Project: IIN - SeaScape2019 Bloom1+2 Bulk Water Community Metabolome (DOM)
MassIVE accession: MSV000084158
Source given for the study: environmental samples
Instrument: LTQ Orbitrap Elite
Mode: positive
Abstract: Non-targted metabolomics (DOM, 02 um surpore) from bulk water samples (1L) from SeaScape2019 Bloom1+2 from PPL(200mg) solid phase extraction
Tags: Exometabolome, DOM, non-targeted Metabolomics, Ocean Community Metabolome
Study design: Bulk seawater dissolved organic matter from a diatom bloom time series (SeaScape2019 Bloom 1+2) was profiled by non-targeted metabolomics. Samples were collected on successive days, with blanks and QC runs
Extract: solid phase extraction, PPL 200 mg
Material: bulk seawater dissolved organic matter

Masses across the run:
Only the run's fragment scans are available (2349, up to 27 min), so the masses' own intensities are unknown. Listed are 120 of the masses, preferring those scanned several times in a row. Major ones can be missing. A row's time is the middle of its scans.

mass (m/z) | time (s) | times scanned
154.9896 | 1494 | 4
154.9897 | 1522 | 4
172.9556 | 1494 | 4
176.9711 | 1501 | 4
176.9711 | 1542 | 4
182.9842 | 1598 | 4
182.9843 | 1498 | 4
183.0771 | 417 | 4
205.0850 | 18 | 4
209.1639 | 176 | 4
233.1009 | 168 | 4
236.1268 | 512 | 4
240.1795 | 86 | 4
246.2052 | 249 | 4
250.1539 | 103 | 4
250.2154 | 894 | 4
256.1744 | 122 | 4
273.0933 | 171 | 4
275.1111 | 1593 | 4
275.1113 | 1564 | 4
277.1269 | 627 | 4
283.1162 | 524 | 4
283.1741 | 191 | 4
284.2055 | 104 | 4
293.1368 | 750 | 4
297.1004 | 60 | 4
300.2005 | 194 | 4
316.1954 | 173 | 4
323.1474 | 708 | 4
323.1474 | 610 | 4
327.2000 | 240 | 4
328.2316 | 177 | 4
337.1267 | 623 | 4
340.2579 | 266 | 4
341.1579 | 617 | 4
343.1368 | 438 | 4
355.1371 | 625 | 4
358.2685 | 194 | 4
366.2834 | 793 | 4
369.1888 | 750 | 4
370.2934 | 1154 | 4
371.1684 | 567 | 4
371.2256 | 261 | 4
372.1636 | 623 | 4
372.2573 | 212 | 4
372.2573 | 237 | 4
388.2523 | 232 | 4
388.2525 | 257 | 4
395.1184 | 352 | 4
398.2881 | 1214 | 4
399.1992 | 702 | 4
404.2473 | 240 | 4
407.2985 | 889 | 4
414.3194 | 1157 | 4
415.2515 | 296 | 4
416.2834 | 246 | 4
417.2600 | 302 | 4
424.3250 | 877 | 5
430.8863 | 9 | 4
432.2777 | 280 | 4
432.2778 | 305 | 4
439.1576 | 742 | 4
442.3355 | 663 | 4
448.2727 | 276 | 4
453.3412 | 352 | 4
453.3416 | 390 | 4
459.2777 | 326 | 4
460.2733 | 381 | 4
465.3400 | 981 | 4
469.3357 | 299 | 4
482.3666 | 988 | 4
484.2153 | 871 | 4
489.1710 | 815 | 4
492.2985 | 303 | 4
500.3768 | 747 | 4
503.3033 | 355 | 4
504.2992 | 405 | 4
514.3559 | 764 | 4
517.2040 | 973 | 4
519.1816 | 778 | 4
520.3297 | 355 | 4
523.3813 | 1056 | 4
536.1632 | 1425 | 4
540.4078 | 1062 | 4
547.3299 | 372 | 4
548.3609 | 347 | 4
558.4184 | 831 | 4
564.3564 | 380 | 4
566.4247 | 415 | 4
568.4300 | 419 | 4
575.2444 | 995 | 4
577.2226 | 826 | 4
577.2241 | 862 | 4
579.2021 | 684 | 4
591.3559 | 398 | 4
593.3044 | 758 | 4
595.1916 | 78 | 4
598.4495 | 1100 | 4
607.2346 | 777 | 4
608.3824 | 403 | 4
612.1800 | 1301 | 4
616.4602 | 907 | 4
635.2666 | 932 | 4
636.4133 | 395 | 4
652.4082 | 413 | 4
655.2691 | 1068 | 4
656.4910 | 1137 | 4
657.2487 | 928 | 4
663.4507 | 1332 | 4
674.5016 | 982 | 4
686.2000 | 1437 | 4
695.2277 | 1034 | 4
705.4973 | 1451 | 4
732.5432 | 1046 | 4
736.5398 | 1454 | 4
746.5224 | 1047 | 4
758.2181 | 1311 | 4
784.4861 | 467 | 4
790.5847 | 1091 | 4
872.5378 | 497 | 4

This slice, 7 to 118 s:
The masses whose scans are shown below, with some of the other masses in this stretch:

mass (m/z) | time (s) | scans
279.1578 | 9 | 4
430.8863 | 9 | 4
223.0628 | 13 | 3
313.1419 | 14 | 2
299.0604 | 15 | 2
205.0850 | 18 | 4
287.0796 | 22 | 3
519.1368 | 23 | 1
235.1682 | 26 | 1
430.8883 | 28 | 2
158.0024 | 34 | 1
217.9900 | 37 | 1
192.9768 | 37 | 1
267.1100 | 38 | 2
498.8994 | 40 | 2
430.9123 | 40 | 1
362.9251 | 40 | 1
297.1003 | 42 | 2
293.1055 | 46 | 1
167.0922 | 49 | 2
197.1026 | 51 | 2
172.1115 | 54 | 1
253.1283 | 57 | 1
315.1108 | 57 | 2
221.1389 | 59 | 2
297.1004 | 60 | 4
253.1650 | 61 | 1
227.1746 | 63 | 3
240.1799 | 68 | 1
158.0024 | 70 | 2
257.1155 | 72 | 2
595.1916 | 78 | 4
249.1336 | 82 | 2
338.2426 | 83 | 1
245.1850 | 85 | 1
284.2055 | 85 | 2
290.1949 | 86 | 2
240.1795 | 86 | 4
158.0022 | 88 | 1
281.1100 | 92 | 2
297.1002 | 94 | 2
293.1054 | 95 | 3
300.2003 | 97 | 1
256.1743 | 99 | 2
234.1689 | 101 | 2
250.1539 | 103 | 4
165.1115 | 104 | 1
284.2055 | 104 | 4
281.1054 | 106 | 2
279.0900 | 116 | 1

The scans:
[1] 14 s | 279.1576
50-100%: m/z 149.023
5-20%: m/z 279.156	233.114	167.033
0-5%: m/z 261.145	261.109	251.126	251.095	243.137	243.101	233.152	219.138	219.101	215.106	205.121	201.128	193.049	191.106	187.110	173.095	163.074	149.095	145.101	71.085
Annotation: Ion C16H23O4+, likely [M+H]+ of C16H22O4; structure open. Confidence 0.97. Class: Benzene and substituted derivatives.
Annotated peaks: 279.156 C16H23O4+ precursor; 233.152 C15H21O2+ (loss of CH2O2); 219.101 C13H15O3+ (loss of C3H8O); 205.121 C13H17O2+ (loss of C3H6O2); 167.033 C8H7O4+ (loss of C8H16); 149.023 C8H5O3+ (loss of C8H18O)
Structure candidates for C16H22O4 [M+H]+, most likely first: Dibutyl phthalate, CCCCOC(=O)c1ccccc1C(=O)OCCCC 0.10; MEHP, CCCCC(CC)COC(=O)c1ccccc1C(=O)O 0.04; Diisobutyl phthalate, CC(C)COC(=O)c1ccccc1C(=O)OCC(C)C 0.04; other 0.82

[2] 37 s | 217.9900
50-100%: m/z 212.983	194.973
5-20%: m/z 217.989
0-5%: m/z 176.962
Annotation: Likely inorganic or metal-containing ion. Confidence 0.80.

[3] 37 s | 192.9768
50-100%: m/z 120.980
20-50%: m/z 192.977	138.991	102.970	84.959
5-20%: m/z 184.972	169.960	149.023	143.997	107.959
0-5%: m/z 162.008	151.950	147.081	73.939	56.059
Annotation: Likely inorganic or metal-containing ion. Confidence 0.65.

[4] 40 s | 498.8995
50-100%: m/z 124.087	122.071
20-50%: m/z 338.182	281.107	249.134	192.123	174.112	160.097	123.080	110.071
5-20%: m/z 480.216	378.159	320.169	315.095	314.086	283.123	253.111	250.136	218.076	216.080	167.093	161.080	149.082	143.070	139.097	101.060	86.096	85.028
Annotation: Likely salt cluster ion. This scan alone may not settle the call. Confidence 0.94.

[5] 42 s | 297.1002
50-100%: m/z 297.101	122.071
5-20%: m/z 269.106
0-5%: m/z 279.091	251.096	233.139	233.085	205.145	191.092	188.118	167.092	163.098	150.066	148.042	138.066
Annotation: Best ion formula, uncertain: C12H17N4O3S+. Confidence 0.78.
Annotated peaks: 297.101 C12H17N4O3S+ precursor; 269.106 C11H17N4O2S+ (loss of CO); 191.092 C9H11N4O+ (loss of C3H6O2S); 163.098 C8H11N4+ (loss of C4H6O3S); 122.071 C6H8N3+ (loss of C6H9NO3S)

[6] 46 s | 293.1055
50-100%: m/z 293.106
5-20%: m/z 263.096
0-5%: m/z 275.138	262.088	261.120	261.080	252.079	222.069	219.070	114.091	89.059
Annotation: Formula only (level 4): C13H16N4O2S, [M+H]+.
Annotated peaks: 293.106 C13H17N4O2S+ precursor; 263.096 C12H15N4OS+ (loss of CH2O); 262.088 C12H14N4OS+•; 261.080 C12H13N4OS+ (loss of CH4O); 252.079 C11H14N3O2S+ (loss of C2H3N); 222.069 C10H12N3OS+ (loss of C3H5NO); 219.070 C10H11N4S+ (loss of C3H6O2); 114.091 C6H12NO+ (loss of C7H5N3OS)

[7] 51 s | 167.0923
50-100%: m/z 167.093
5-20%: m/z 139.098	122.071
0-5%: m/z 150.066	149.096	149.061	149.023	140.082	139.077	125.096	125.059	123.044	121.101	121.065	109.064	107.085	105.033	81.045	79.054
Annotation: [M+H]+ of C7H10N4O; best candidate, uncertain: 4-amino-5-formamidomethyl-2-methylpyrimidine, Cc1ncc(CNC=O)c(N)n1. Confidence 0.64. Class: Diazines.
Annotated peaks: 167.093 C7H11N4O+ precursor; 150.066 C7H8N3O+ (loss of NH3); 140.082 C6H10N3O+ (loss of HCN); 139.098 C6H11N4+ (loss of CO); 122.071 C6H8N3+ (loss of CH3NO); 81.045 C4H5N2+ (loss of C3H6N2O)
Structure candidates for C7H10N4O [M+H]+, most likely first: 4-amino-5-formamidomethyl-2-methylpyrimidine, Cc1ncc(CNC=O)c(N)n1 0.64; other 0.36

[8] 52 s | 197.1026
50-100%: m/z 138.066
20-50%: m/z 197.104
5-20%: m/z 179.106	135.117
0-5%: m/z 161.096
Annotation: Ion C8H13N4O2+, likely [M+H]+ of C8H12N4O2; structure open. Confidence 0.94. Class: Carboxylic acids and derivatives.
Annotated peaks: 197.104 C8H13N4O2+ precursor; 138.066 C6H8N3O+ (loss of C2H5NO)

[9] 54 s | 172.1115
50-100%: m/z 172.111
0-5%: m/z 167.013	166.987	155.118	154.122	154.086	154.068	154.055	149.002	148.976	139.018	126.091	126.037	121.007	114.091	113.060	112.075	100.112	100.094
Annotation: Best ion formula, uncertain: C12H14N+.

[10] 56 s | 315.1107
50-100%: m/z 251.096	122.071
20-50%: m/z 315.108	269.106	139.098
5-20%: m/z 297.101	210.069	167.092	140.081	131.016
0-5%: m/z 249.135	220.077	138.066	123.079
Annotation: Best ion formula, uncertain: C12H19N4O4S+. Confidence 0.64.
Annotated peaks: 315.108 C12H19N4O4S+ precursor; 297.101 C12H17N4O3S+ (loss of H2O); 269.106 C11H17N4O2S+ (loss of CH2O2); 251.096 C11H15N4OS+ (loss of CH2O2 + H2O); 210.069 C9H12N3OS+ (loss of C3H7NO3); 167.092 C7H11N4O+ (loss of C5H8O3S); 140.081 C6H10N3O+ (loss of C6H9NO3S); 139.098 C6H11N4+ (loss of C6H8O4S); 131.016 C5H7O2S+ (loss of C7H12N4O2); 122.071 C6H8N3+ (loss of C6H11NO4S)
Structure candidates for C12H18N4O4S [M+H]+, most likely first: CC(=C(CCO)S(=O)O)N(C=O)Cc1cnc(C)nc1N 0.12; other 0.88

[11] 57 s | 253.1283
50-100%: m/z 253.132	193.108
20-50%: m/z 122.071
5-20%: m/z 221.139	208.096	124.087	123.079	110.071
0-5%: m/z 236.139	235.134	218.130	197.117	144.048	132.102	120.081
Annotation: Mass differences fit C2H4O2 to 193.108, C5H7NO3 to 124.087. Formula candidates: C11H17N4O3+ 0.72. If right, neutral C11H16N4O3, [M+H]+. Assuming C11H17N4O3+: peaks explained: 193.108 C9H13N4O+, 132.102 C6H14NO2+, 124.087 C6H10N3+, 122.071 C6H8N3+, 110.071 C5H8N3+.

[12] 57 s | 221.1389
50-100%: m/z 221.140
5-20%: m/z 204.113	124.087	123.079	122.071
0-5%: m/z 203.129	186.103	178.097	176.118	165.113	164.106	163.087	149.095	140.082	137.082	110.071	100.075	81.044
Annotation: Ion formula C11H17N4O+; adduct and structure open. Confidence 0.99. Class: Diazines.
Annotated peaks: 221.140 C11H17N4O+ precursor; 204.113 C11H14N3O+ (loss of NH3); 203.129 C11H15N4+ (loss of H2O); 186.103 C11H12N3+ (loss of H2O + NH3); 178.097 C9H12N3O+ (loss of C2H5N); 176.118 C10H14N3+ (loss of CH3NO); 165.113 C8H13N4+ (loss of C3H4O); 164.106 C10H14NO+ (loss of CH3N3); 163.087 C9H11N2O+ (loss of C2H6N2); 140.082 C6H10N3O+ (loss of C5H7N); 137.082 C6H9N4+ (loss of C5H8O); 124.087 C6H10N3+ (loss of C5H7NO); 123.079 C6H9N3+•; 122.071 C6H8N3+ (loss of C5H9NO); 110.071 C5H8N3+ (loss of C6H9NO); 100.075 C5H10NO+ (loss of C6H7N3); 81.044 C4H5N2+ (loss of C7H12N2O)

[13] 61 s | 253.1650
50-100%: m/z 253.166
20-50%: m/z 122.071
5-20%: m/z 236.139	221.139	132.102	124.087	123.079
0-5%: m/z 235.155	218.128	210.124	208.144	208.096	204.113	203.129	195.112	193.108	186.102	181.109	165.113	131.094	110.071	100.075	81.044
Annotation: Ion formula C12H21N4O2+; adduct and structure open. Confidence 0.99.
Annotated peaks: 253.166 C12H21N4O2+ precursor; 236.139 C12H18N3O2+ (loss of NH3); 235.155 C12H19N4O+ (loss of H2O); 218.128 C12H16N3O+ (loss of H2O + NH3); 208.144 C11H18N3O+ (loss of CH3NO); 204.113 C11H14N3O+; 193.108 C9H13N4O+ (loss of C3H8O); 132.102 C6H14NO2+ (loss of C6H7N3); 124.087 C6H10N3+ (loss of C6H11NO2); 123.079 C6H9N3+•; 122.071 C6H8N3+ (loss of C6H13NO2); 81.044 C4H5N2+ (loss of C8H16N2O2)

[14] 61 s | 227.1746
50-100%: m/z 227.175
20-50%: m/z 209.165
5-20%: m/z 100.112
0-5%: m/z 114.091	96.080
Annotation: Ion C12H23N2O2+, likely [M+H]+ of C12H22N2O2; structure open. Confidence 0.93.
Annotated peaks: 227.175 C12H23N2O2+ precursor; 209.165 C12H21N2O+ (loss of H2O); 114.091 C6H12NO+ (loss of C6H11NO); 100.112 C6H14N+ (loss of C6H9NO2); 96.080 C6H10N+ (loss of C6H13NO2)
Structure candidates for C12H22N2O2 [M+H]+, most likely first: 1,8-diazacyclotetradeca-7,14-diene-7,14-diol, OC1=NCCCCCC(O)=NCCCCC1 0.25; 1,8-diazacyclotetradecane-2,7-dione, O=C1CCCCC(=O)NCCCCCCN1 0.11; 6-(3,4,5,6-tetrahydro-2H-azepin-7-ylamino)hexanoic acid, O=C(O)CCCCCNC1=NCCCCC1 0.06; other 0.58

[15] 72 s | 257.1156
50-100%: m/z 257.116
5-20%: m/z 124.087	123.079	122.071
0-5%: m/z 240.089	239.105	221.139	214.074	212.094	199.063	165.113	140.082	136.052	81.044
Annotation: Best ion formula, uncertain: C11H18ClN4O+. Confidence 0.51.
Annotated peaks: 257.116 C11H18ClN4O+ precursor; 240.089 C11H15ClN3O+ (loss of NH3); 239.105 C11H16ClN4+ (loss of H2O); 214.074 C9H13ClN3O+ (loss of C2H5N); 212.094 C10H15ClN3+ (loss of CH3NO); 199.063 C9H12ClN2O+ (loss of C2H6N2); 165.113 C8H13N4+ (loss of C3H5ClO); 140.082 C6H10N3O+ (loss of C5H8ClN); 136.052 C5H11ClNO+ (loss of C6H7N3); 124.087 C6H10N3+ (loss of C5H8ClNO); 123.079 C6H9N3+•; 122.071 C6H8N3+ (loss of C5H10ClNO); 81.044 C4H5N2+ (loss of C7H13ClN2O)

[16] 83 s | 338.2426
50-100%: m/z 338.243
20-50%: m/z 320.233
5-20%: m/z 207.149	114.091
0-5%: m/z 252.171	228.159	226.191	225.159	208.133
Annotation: Ion C18H32N3O3+, likely [M+H]+ of C18H31N3O3; structure open. Confidence 0.74.
Annotated peaks: 338.243 C18H32N3O3+ precursor; 320.233 C18H30N3O2+ (loss of H2O); 225.159 C12H21N2O2+ (loss of C6H11NO); 208.133 C12H18NO2+ (loss of C6H14N2O); 207.149 C12H19N2O+ (loss of C6H13NO2); 114.091 C6H12NO+

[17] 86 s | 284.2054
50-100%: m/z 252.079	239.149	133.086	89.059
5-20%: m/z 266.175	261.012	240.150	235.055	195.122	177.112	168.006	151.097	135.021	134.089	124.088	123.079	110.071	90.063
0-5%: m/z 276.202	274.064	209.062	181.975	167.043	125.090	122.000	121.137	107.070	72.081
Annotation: Ion C12H30NO6+, likely [M+NH4]+ of C12H26O6; structure open. Confidence 0.75.
Annotated peaks: 239.149 C10H23O6+ (loss of C2H7N); 195.122 C8H19O5+ (loss of C4H11NO); 151.097 C6H15O4+ (loss of C6H15NO2); 133.086 C6H13O3+; 89.059 C4H9O2+

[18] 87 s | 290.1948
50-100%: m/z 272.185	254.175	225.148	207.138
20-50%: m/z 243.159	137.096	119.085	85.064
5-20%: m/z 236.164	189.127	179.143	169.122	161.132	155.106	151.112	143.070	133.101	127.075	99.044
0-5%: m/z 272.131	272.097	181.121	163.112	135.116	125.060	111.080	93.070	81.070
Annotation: Ion formula C14H28NO5+; adduct and structure open. Confidence 0.99.
Annotated peaks: 272.185 C14H26NO4+ (loss of H2O); 254.175 C14H24NO3+ (loss of 2 H2O); 243.159 C13H23O4+ (loss of CH5NO); 236.164 C14H22NO2+ (loss of 3 H2O); 225.148 C13H21O3+; 207.138 C13H19O2+; 189.127 C13H17O+; 179.143 C12H19O+; 169.122 C10H17O2+ (loss of C4H11NO3); 163.112 C11H15O+; 161.132 C12H17+; 155.106 C9H15O2+ (loss of C5H13NO3); 151.112 C10H15O+; 143.070 C7H11O3+ (loss of C7H17NO2); 137.096 C9H13O+; 133.101 C10H13+; 127.075 C7H11O2+ (loss of C7H17NO3); 119.085 C9H11+; 111.080 C7H11O+ (loss of C7H17NO4); 99.044 C5H7O2+ (loss of C9H21NO3); 85.064 C5H9O+; 81.070 C6H9+

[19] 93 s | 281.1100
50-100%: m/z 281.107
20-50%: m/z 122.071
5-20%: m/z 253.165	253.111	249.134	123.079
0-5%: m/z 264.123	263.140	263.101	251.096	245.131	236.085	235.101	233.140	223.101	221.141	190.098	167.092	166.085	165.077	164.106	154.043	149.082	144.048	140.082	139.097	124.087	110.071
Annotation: By mass alone: 124.087 C6H10N3+, 122.071 C6H8N3+, 110.071 C5H8N3+.

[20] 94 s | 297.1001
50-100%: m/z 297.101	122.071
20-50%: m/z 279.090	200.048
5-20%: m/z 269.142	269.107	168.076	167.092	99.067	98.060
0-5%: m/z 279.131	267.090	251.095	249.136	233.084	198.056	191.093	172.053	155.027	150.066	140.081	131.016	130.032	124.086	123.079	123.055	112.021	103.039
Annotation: Best ion formula, uncertain: C12H17N4O3S+. Confidence 0.65.
Annotated peaks: 297.101 C12H17N4O3S+ precursor; 279.090 C12H15N4O2S+ (loss of H2O); 269.107 C11H17N4O2S+ (loss of CO); 267.090 C11H15N4O2S+ (loss of CH2O); 251.095 C11H15N4OS+ (loss of CH2O2); 233.084 C11H13N4S+ (loss of CH2O2 + H2O); 200.048 C7H10N3O2S+ (loss of C5H7NO); 172.053 C6H10N3OS+ (loss of C6H7NO2); 168.076 C7H10N3O2+ (loss of C5H7NOS); 167.092 C7H11N4O+ (loss of C5H6O2S); 155.027 C6H7N2OS+ (loss of C6H10N2O2); 140.081 C6H10N3O+ (loss of C6H7NO2S); 131.016 C5H7O2S+ (loss of C7H10N4O); 130.032 C5H8NOS+ (loss of C7H9N3O2); 123.055 C6H7N2O+ (loss of C6H10N2O2S); 122.071 C6H8N3+ (loss of C6H9NO3S); 112.021 C5H6NS+ (loss of C7H11N3O3); 98.060 C5H8NO+ (loss of C7H9N3O2S)

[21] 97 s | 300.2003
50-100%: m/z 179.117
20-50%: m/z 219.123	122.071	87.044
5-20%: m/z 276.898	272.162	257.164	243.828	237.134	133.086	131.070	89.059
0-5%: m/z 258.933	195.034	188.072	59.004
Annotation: By mass alone: 89.059 C4H9O2+, 87.044 C4H7O2+.

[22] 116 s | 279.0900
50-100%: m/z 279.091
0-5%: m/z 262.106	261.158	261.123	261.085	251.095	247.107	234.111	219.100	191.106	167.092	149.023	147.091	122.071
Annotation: Mass differences fit CO to 251.095. By mass alone: 167.092 C7H11N4O+, 147.091 C9H11N2+, 122.071 C6H8N3+.

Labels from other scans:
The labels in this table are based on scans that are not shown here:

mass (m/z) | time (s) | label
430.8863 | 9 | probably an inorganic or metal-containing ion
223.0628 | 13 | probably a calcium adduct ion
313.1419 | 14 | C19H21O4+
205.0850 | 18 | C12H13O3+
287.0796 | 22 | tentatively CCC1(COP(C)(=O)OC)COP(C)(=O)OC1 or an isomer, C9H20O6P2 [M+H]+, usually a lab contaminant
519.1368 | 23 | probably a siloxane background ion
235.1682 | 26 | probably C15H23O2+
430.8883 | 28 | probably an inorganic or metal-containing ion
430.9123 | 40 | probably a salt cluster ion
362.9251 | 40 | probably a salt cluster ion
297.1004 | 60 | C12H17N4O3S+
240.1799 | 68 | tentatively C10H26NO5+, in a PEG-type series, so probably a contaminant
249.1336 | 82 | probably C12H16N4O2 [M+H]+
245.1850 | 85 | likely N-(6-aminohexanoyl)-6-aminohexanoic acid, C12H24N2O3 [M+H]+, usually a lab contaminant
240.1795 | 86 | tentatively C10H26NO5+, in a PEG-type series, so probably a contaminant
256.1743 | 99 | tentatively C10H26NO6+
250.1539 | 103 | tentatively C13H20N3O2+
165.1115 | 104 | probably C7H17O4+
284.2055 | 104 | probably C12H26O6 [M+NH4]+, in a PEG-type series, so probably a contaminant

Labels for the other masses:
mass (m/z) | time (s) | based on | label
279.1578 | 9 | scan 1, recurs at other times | probably C16H22O4 [M+H]+ (perhaps background, or a peak's tail)
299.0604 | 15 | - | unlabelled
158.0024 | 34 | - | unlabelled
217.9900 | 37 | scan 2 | probably an inorganic or metal-containing ion
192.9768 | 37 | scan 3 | probably an inorganic or metal-containing ion
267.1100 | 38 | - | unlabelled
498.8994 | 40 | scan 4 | probably a salt cluster ion
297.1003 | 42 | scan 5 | tentatively C12H17N4O3S+
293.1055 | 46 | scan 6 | probably C13H16N4O2S [M+H]+
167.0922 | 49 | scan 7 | tentatively 4-amino-5-formamidomethyl-2-methylpyrimidine, C7H10N4O [M+H]+
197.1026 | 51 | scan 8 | probably C8H12N4O2 [M+H]+
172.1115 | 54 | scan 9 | tentatively C12H14N+
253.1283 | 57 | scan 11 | unlabelled
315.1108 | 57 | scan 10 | tentatively C12H19N4O4S+
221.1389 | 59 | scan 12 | C11H17N4O+
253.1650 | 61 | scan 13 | C12H21N4O2+
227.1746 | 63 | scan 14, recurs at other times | probably C12H22N2O2 [M+H]+ (perhaps background, or a peak's tail)
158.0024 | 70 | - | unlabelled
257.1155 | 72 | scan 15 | tentatively C11H18ClN4O+
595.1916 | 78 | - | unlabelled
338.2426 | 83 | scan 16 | probably C18H31N3O3 [M+H]+
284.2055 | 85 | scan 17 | probably C12H26O6 [M+NH4]+, in a PEG-type series, so probably a contaminant
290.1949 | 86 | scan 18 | C14H28NO5+
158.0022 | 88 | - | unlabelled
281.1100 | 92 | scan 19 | unlabelled
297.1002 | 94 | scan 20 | tentatively C12H17N4O3S+
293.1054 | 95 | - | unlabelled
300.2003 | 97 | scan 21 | unlabelled
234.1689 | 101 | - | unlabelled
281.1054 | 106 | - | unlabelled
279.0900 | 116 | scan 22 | unlabelled